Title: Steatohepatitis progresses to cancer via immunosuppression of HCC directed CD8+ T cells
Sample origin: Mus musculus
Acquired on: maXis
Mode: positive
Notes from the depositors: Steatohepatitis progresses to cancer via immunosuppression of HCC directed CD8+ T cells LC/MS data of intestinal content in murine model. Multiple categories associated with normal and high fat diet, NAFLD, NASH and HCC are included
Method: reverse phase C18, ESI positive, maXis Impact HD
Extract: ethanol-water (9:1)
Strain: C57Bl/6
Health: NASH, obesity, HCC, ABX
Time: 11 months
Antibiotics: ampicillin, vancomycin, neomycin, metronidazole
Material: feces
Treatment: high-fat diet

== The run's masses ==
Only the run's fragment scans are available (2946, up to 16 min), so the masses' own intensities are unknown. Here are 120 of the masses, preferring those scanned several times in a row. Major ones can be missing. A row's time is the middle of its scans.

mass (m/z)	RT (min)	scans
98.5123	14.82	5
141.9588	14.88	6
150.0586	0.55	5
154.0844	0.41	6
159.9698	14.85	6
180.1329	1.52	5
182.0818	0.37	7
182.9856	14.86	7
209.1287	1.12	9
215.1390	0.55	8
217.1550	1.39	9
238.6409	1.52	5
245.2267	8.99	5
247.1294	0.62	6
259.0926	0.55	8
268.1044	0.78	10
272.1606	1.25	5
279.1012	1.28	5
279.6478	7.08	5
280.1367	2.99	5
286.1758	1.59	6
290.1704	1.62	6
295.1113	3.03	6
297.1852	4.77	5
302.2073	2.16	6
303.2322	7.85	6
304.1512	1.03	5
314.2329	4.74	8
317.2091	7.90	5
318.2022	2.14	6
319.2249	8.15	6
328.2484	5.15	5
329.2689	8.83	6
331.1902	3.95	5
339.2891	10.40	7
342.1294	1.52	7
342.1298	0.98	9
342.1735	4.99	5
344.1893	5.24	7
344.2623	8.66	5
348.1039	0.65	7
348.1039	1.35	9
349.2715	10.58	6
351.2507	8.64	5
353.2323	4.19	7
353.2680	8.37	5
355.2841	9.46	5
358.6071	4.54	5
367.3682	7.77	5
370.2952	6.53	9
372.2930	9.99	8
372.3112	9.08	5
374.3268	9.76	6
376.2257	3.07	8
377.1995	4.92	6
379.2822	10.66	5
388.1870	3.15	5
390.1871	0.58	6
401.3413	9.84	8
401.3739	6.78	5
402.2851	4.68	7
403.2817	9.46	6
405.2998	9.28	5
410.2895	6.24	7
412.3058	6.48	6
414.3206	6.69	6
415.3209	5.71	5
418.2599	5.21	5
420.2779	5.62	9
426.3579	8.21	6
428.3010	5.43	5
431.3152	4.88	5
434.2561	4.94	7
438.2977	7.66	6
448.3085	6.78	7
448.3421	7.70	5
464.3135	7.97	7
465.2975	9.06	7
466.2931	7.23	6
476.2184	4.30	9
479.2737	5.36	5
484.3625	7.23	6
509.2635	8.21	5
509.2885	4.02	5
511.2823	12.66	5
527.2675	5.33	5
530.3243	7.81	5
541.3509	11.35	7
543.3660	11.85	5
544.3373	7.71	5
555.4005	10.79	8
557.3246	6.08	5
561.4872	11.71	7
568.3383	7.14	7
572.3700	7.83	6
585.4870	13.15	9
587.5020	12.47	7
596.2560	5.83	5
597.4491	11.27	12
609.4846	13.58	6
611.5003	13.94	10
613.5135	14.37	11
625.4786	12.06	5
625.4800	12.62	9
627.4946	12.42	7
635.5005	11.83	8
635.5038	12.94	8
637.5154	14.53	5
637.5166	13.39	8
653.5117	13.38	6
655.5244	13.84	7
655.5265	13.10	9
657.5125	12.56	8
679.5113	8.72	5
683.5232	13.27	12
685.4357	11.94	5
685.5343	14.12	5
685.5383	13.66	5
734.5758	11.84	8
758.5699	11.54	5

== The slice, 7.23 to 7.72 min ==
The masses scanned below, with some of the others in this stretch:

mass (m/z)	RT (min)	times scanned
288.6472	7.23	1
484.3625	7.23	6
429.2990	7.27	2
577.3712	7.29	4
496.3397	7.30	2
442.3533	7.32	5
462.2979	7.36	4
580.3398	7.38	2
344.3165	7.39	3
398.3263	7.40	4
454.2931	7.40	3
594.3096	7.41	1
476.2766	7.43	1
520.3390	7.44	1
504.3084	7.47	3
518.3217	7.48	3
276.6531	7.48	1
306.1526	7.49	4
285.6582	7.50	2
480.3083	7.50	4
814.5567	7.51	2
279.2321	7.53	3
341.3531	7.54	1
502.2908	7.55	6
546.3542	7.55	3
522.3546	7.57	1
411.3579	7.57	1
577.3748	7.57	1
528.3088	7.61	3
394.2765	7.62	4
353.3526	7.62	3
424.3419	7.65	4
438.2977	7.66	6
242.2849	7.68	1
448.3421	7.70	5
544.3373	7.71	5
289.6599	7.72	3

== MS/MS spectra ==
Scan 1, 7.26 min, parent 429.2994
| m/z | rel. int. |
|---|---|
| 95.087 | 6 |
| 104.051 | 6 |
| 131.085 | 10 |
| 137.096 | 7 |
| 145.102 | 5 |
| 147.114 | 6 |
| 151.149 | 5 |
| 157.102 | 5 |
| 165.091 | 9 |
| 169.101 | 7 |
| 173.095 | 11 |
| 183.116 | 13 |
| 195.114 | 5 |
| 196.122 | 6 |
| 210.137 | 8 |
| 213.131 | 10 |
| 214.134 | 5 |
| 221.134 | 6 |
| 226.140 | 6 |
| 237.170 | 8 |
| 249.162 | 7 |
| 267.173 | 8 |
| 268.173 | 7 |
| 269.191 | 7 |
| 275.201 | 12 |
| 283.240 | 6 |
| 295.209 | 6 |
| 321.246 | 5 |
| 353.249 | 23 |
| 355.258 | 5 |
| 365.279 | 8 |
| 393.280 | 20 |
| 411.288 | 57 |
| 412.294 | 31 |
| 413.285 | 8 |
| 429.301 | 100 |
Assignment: Composition C27H41O4+; not identified further. Estimated probability 0.97.
Peak assignments: 131.085 = C10H11+; 137.096 = C9H13O+; 157.102 = C12H13+; 165.091 = C10H13O2+; 169.101 = C13H13+; 183.116 = C14H15+; 269.191 = C19H25O+; 275.201 = C18H27O2+; 353.249 = C24H33O2+; 393.280 = C27H37O2+; 411.288 = C27H39O3+; 429.301 = C27H41O4+ precursor

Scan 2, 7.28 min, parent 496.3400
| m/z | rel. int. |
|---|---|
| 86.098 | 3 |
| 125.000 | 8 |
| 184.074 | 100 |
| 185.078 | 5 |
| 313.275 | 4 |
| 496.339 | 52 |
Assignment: Composition C24H51NO7P+; not identified further. Estimated probability 0.99. Class: Glycerophospholipids.
Peak assignments: 125.000 = C2H6O4P+; 184.074 = C5H15NO4P+; 496.339 = C24H51NO7P+ precursor

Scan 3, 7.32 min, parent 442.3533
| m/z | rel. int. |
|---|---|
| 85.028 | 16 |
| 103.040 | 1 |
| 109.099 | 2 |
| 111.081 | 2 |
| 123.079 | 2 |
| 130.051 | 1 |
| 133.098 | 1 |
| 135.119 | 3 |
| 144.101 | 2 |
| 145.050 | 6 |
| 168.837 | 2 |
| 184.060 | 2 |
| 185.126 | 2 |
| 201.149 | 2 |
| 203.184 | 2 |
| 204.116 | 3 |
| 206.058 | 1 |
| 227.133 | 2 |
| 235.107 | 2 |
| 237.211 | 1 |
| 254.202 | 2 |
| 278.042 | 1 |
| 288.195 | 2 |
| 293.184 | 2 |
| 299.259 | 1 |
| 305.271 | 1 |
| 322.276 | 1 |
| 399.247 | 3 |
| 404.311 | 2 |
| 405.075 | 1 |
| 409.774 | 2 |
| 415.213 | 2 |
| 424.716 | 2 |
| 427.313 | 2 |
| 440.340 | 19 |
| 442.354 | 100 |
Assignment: Level 3: CAR 18:1;O | C25H47NO5 | [M+H]+. The places of the oxygens and of any double bond are not determined.
Peak assignments: 85.028 = C4H5O2+; 103.040 = C4H7O3+; 111.081 = C7H11O+; 144.101 = C7H14NO2+; 145.050 = C6H9O4+; 184.060 = C8H10NO4+; 201.149 = C11H21O3+; 299.259 = C18H35O3+; 322.276 = C20H36NO2+; 442.354 = C25H48NO5+ precursor

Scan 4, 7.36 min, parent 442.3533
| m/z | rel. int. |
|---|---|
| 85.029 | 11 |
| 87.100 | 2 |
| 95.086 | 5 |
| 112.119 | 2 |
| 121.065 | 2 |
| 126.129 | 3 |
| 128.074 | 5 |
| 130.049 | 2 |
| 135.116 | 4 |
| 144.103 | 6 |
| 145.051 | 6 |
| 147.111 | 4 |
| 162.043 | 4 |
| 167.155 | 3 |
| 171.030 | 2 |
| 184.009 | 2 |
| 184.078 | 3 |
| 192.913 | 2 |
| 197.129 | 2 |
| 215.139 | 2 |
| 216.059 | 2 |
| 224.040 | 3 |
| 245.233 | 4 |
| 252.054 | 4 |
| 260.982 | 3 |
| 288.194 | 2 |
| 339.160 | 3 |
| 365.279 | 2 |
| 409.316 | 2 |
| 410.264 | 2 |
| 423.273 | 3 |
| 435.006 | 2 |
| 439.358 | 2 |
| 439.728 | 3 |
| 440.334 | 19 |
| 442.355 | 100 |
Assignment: Fragments are those of a acylcarnitine. Mass fits CAR 18:1;O, C25H47NO5, as [M+H]+. The places of the oxygens and of any double bond are not determined.
Peak assignments: 85.029 = C4H5O2+; 95.086 = C7H11+; 121.065 = C8H9O+; 130.049 = C5H8NO3+; 135.116 = C10H15+; 171.030 = C7H7O5+; 442.355 = C25H48NO5+ precursor

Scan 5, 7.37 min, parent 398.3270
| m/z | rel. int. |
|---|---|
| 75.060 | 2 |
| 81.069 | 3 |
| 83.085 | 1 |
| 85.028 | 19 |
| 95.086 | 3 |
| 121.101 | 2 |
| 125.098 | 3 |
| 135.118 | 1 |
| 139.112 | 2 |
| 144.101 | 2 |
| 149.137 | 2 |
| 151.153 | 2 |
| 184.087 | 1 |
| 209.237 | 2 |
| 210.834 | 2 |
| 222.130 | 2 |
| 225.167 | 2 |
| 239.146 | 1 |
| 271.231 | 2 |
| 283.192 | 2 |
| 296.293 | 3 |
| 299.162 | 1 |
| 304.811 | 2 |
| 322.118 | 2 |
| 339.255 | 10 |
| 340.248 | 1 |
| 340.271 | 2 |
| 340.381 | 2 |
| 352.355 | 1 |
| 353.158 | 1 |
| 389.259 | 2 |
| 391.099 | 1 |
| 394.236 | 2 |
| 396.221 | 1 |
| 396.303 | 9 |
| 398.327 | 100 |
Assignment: [M+H]+ of CAR 16:1, C23H43NO4 (rule-based lipid annotation).
Peak assignments: 81.069 = C6H9+; 83.085 = C6H11+; 85.028 = C4H5O2+; 95.086 = C7H11+; 121.101 = C9H13+; 135.118 = C10H15+; 139.112 = C9H15O+; 144.101 = C7H14NO2+; 340.248 = C19H34NO4+; 398.327 = C23H44NO4+ precursor

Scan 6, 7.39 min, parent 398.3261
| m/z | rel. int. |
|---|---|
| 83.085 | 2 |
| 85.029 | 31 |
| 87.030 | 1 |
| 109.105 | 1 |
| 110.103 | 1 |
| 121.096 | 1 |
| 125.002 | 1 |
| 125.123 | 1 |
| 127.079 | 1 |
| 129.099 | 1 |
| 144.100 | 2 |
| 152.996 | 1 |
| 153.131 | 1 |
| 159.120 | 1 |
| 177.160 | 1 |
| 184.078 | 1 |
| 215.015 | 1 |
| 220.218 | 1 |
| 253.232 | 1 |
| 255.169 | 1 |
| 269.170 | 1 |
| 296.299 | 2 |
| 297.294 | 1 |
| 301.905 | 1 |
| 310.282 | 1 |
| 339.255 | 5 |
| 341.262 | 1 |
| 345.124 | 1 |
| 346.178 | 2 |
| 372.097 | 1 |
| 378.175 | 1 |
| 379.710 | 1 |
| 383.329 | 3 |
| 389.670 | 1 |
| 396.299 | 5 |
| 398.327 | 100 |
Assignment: Composition C23H44NO4+; not identified further. Estimated probability 0.99. Class: Fatty Acyls.
Peak assignments: 83.085 = C6H11+; 85.029 = C4H5O2+; 398.327 = C23H44NO4+ precursor

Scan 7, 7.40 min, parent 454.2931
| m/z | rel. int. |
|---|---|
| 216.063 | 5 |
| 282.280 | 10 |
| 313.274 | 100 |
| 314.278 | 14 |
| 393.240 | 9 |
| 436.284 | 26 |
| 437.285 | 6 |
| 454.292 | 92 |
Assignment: [M+H]+ of LPE 16:0, C21H44NO7P (rule-based lipid annotation). The spectrum gives chain length, not branching or attachment site.
Peak assignments: 216.063 = C5H15NO6P+; 282.280 = C18H36NO+; 313.274 = C19H37O3+; 393.240 = C19H38O6P+; 436.284 = C21H43NO6P+; 454.292 = C21H45NO7P+ precursor

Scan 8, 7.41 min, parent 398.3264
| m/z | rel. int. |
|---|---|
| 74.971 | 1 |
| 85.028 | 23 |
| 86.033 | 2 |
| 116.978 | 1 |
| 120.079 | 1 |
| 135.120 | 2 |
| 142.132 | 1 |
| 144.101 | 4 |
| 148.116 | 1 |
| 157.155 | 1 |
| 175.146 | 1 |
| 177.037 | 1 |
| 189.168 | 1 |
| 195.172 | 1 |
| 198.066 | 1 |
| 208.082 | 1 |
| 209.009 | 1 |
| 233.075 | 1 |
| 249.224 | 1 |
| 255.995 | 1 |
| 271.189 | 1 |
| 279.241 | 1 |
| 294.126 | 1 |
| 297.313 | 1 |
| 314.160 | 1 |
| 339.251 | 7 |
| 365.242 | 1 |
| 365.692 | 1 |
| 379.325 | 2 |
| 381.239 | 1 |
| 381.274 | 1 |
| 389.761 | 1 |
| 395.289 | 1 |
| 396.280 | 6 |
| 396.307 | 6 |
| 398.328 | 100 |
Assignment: [M+H]+ of CAR 16:1, C23H43NO4 (rule-based lipid annotation).
Peak assignments: 85.028 = C4H5O2+; 398.328 = C23H44NO4+ precursor

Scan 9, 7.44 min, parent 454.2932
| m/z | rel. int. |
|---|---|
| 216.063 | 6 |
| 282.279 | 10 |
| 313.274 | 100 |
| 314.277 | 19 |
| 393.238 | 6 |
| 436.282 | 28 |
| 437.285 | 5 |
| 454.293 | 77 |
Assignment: Lipid: LPE 16:0 (C21H44NO7P, [M+H]+).
Peak assignments: 216.063 = C5H15NO6P+; 282.279 = C18H36NO+; 313.274 = C19H37O3+; 393.238 = C19H38O6P+; 436.282 = C21H43NO6P+; 454.293 = C21H45NO7P+ precursor

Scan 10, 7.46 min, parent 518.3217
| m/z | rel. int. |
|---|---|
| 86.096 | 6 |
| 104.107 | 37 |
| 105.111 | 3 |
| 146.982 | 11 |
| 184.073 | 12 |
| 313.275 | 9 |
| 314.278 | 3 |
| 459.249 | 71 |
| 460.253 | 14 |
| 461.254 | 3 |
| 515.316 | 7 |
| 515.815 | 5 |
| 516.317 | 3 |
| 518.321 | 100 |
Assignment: Level 3: C24H50NO7P | [M+Na]+ | LPC 16:0 or isomer. Branching and the place of the chain on the backbone are not determined. (lysophosphatidylcholine).
Peak assignments: 86.096 = C5H12N+; 104.107 = C5H14NO+; 146.982 = C2H5NaO4P+; 459.249 = C21H41NaO7P+; 518.321 = C24H50NNaO7P+ precursor

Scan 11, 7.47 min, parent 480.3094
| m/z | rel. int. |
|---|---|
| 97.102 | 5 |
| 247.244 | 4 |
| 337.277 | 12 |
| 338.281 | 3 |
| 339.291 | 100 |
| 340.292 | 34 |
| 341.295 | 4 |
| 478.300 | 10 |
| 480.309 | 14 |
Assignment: [M+H]+ of LPE 18:1, C23H46NO7P (rule-based lipid annotation). The chain is known only by its carbons and double bonds.
Peak assignments: 97.102 = C7H13+; 480.309 = C23H47NO7P+ precursor

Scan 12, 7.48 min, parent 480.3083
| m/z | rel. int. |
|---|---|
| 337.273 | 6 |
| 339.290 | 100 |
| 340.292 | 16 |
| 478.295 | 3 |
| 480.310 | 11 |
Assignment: Lipid: LPE 18:1 (C23H46NO7P, [M+H]+). Double-bond position and branching are not determined.
Peak assignments: 337.273 = C21H37O3+; 339.290 = C21H39O3+; 480.310 = C23H47NO7P+ precursor

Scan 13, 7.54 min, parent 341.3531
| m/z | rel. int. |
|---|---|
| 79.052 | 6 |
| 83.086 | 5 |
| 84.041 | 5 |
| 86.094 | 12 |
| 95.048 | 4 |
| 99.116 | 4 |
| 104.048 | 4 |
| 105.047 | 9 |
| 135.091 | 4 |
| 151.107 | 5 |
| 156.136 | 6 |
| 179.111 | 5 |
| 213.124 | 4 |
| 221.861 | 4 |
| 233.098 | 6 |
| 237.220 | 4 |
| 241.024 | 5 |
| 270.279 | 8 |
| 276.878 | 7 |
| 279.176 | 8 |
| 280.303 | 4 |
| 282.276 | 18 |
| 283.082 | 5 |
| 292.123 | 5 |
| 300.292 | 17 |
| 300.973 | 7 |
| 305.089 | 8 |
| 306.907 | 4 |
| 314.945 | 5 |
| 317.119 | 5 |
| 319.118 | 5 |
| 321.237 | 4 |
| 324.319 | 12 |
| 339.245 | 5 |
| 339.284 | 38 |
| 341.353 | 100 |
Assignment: Fragments with one fitting formula: 135.091 C8H11N2+, 83.086 C6H11+.

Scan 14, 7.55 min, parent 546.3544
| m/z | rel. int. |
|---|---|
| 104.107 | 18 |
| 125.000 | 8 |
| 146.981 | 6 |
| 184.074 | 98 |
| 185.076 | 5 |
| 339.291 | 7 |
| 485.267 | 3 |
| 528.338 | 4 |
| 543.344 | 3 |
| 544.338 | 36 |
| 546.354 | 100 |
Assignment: Probably LPC 20:3, C28H52NO7P, as [M+H]+. Estimated probability 0.71.
Peak assignments: 104.107 = C5H14NO+; 125.000 = C2H6O4P+; 184.074 = C5H15NO4P+; 339.291 = C21H39O3+; 546.354 = C28H53NO7P+ precursor

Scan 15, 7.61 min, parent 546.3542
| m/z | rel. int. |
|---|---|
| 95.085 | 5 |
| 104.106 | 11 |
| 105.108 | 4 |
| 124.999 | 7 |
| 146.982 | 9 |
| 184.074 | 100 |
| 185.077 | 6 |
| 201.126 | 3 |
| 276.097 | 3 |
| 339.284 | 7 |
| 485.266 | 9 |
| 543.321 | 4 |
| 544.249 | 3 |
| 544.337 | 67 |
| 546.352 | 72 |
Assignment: C28H53NO7P+; most likely C28H52NO7P as [M+H]+. No structure assigned. Estimated probability 0.78. Class: Glycerophospholipids.
Peak assignments: 95.085 = C7H11+; 104.106 = C5H14NO+; 124.999 = C2H6O4P+; 184.074 = C5H15NO4P+; 546.352 = C28H53NO7P+ precursor

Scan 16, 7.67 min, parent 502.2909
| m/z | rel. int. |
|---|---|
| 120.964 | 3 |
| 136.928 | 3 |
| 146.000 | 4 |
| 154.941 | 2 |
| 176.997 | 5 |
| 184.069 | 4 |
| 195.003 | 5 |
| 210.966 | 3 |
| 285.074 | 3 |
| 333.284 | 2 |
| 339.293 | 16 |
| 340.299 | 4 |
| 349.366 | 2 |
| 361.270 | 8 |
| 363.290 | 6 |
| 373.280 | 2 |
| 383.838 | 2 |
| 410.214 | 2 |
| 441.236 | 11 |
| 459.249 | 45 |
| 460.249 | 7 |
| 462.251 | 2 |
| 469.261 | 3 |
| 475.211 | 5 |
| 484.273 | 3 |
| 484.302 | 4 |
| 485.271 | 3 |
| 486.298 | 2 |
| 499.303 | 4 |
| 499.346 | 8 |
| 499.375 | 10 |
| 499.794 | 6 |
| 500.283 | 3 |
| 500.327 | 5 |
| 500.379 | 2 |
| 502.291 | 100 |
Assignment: Appears at about the same time as scan 11, and together they fit one molecule, C23H46NO7P, as [M+H]+ there and [M+Na]+ here. The ion is then C23H46NNaO7P+.
Peak assignments: 146.000 = C4H5NO3P+; 195.003 = C3H9NaO6P+; 361.270 = C21H38NaO3+; 441.236 = C21H39NaO6P+; 459.249 = C21H41NaO7P+; 502.291 = C23H46NNaO7P+ precursor

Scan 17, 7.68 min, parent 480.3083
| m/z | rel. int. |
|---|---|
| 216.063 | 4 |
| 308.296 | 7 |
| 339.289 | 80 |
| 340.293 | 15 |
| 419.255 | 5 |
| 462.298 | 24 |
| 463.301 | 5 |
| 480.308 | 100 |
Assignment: Level 3: LPE 18:1 | C23H46NO7P | [M+H]+.
Peak assignments: 216.063 = C5H15NO6P+; 308.296 = C20H38NO+; 339.289 = C21H39O3+; 419.255 = C21H40O6P+; 462.298 = C23H45NO6P+; 480.308 = C23H47NO7P+ precursor

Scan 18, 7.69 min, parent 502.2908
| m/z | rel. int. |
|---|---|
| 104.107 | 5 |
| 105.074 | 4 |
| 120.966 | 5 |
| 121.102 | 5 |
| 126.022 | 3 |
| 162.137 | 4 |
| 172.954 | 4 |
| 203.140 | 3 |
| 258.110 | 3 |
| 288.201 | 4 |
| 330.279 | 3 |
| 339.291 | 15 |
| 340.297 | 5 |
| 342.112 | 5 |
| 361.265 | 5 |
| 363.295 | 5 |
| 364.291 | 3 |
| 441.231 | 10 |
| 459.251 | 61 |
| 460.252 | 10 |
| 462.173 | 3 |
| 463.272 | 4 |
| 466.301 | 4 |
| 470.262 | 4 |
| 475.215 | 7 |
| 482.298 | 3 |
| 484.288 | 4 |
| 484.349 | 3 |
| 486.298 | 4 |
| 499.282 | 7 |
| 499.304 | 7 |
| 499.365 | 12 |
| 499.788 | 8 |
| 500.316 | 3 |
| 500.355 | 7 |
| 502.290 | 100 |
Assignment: This mass peaks at the same time as that of scan 11, and the two masses fit one molecule, C23H46NO7P, as [M+H]+ there and [M+Na]+ here. So this ion is probably C23H46NNaO7P+.

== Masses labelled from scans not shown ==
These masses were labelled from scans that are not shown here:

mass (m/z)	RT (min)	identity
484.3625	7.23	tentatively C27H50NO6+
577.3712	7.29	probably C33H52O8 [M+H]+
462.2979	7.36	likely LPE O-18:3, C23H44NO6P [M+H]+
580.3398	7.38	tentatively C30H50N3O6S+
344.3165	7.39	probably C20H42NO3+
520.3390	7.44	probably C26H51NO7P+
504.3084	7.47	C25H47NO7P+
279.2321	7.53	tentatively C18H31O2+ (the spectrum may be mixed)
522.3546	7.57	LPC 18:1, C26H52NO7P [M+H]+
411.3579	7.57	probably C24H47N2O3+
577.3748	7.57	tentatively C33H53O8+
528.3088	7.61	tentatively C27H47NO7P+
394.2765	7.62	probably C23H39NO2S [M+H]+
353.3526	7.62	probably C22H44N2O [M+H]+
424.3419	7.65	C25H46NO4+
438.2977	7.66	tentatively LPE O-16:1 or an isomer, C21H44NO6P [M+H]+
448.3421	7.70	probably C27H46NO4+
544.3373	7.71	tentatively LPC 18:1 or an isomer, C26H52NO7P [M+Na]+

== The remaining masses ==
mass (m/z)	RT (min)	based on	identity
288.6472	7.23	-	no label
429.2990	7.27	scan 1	C27H41O4+
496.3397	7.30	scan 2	C24H51NO7P+
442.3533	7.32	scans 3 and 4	CAR 18:1;O, C25H47NO5 [M+H]+
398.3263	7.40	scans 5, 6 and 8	CAR 16:1, C23H43NO4 [M+H]+
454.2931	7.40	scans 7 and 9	LPE 16:0, C21H44NO7P [M+H]+
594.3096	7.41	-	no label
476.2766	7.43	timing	probably [M+Na]+ of the molecule that gives 454.2931 (LPE 16:0)
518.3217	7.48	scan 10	tentatively LPC 16:0 or an isomer, C24H50NO7P [M+Na]+
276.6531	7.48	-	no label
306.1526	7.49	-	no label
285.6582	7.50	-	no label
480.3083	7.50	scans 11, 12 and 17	LPE 18:1, C23H46NO7P [M+H]+
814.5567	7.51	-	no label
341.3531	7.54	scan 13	no label
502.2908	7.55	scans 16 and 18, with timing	probably [M+Na]+ of the molecule that gives 480.3083 (LPE 18:1)
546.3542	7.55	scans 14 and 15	likely LPC 20:3, C28H52NO7P [M+H]+
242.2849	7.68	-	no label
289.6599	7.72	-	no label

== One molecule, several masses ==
- At 7.40 min, 2 masses probably come from one molecule, LPE 16:0 (C21H44NO7P): 454.2931 [M+H]+ and 476.2766 [M+Na]+.
- At 7.50 min, 2 masses probably come from one molecule, LPE 18:1 (C23H46NO7P): 480.3083 [M+H]+ and 502.2908 [M+Na]+.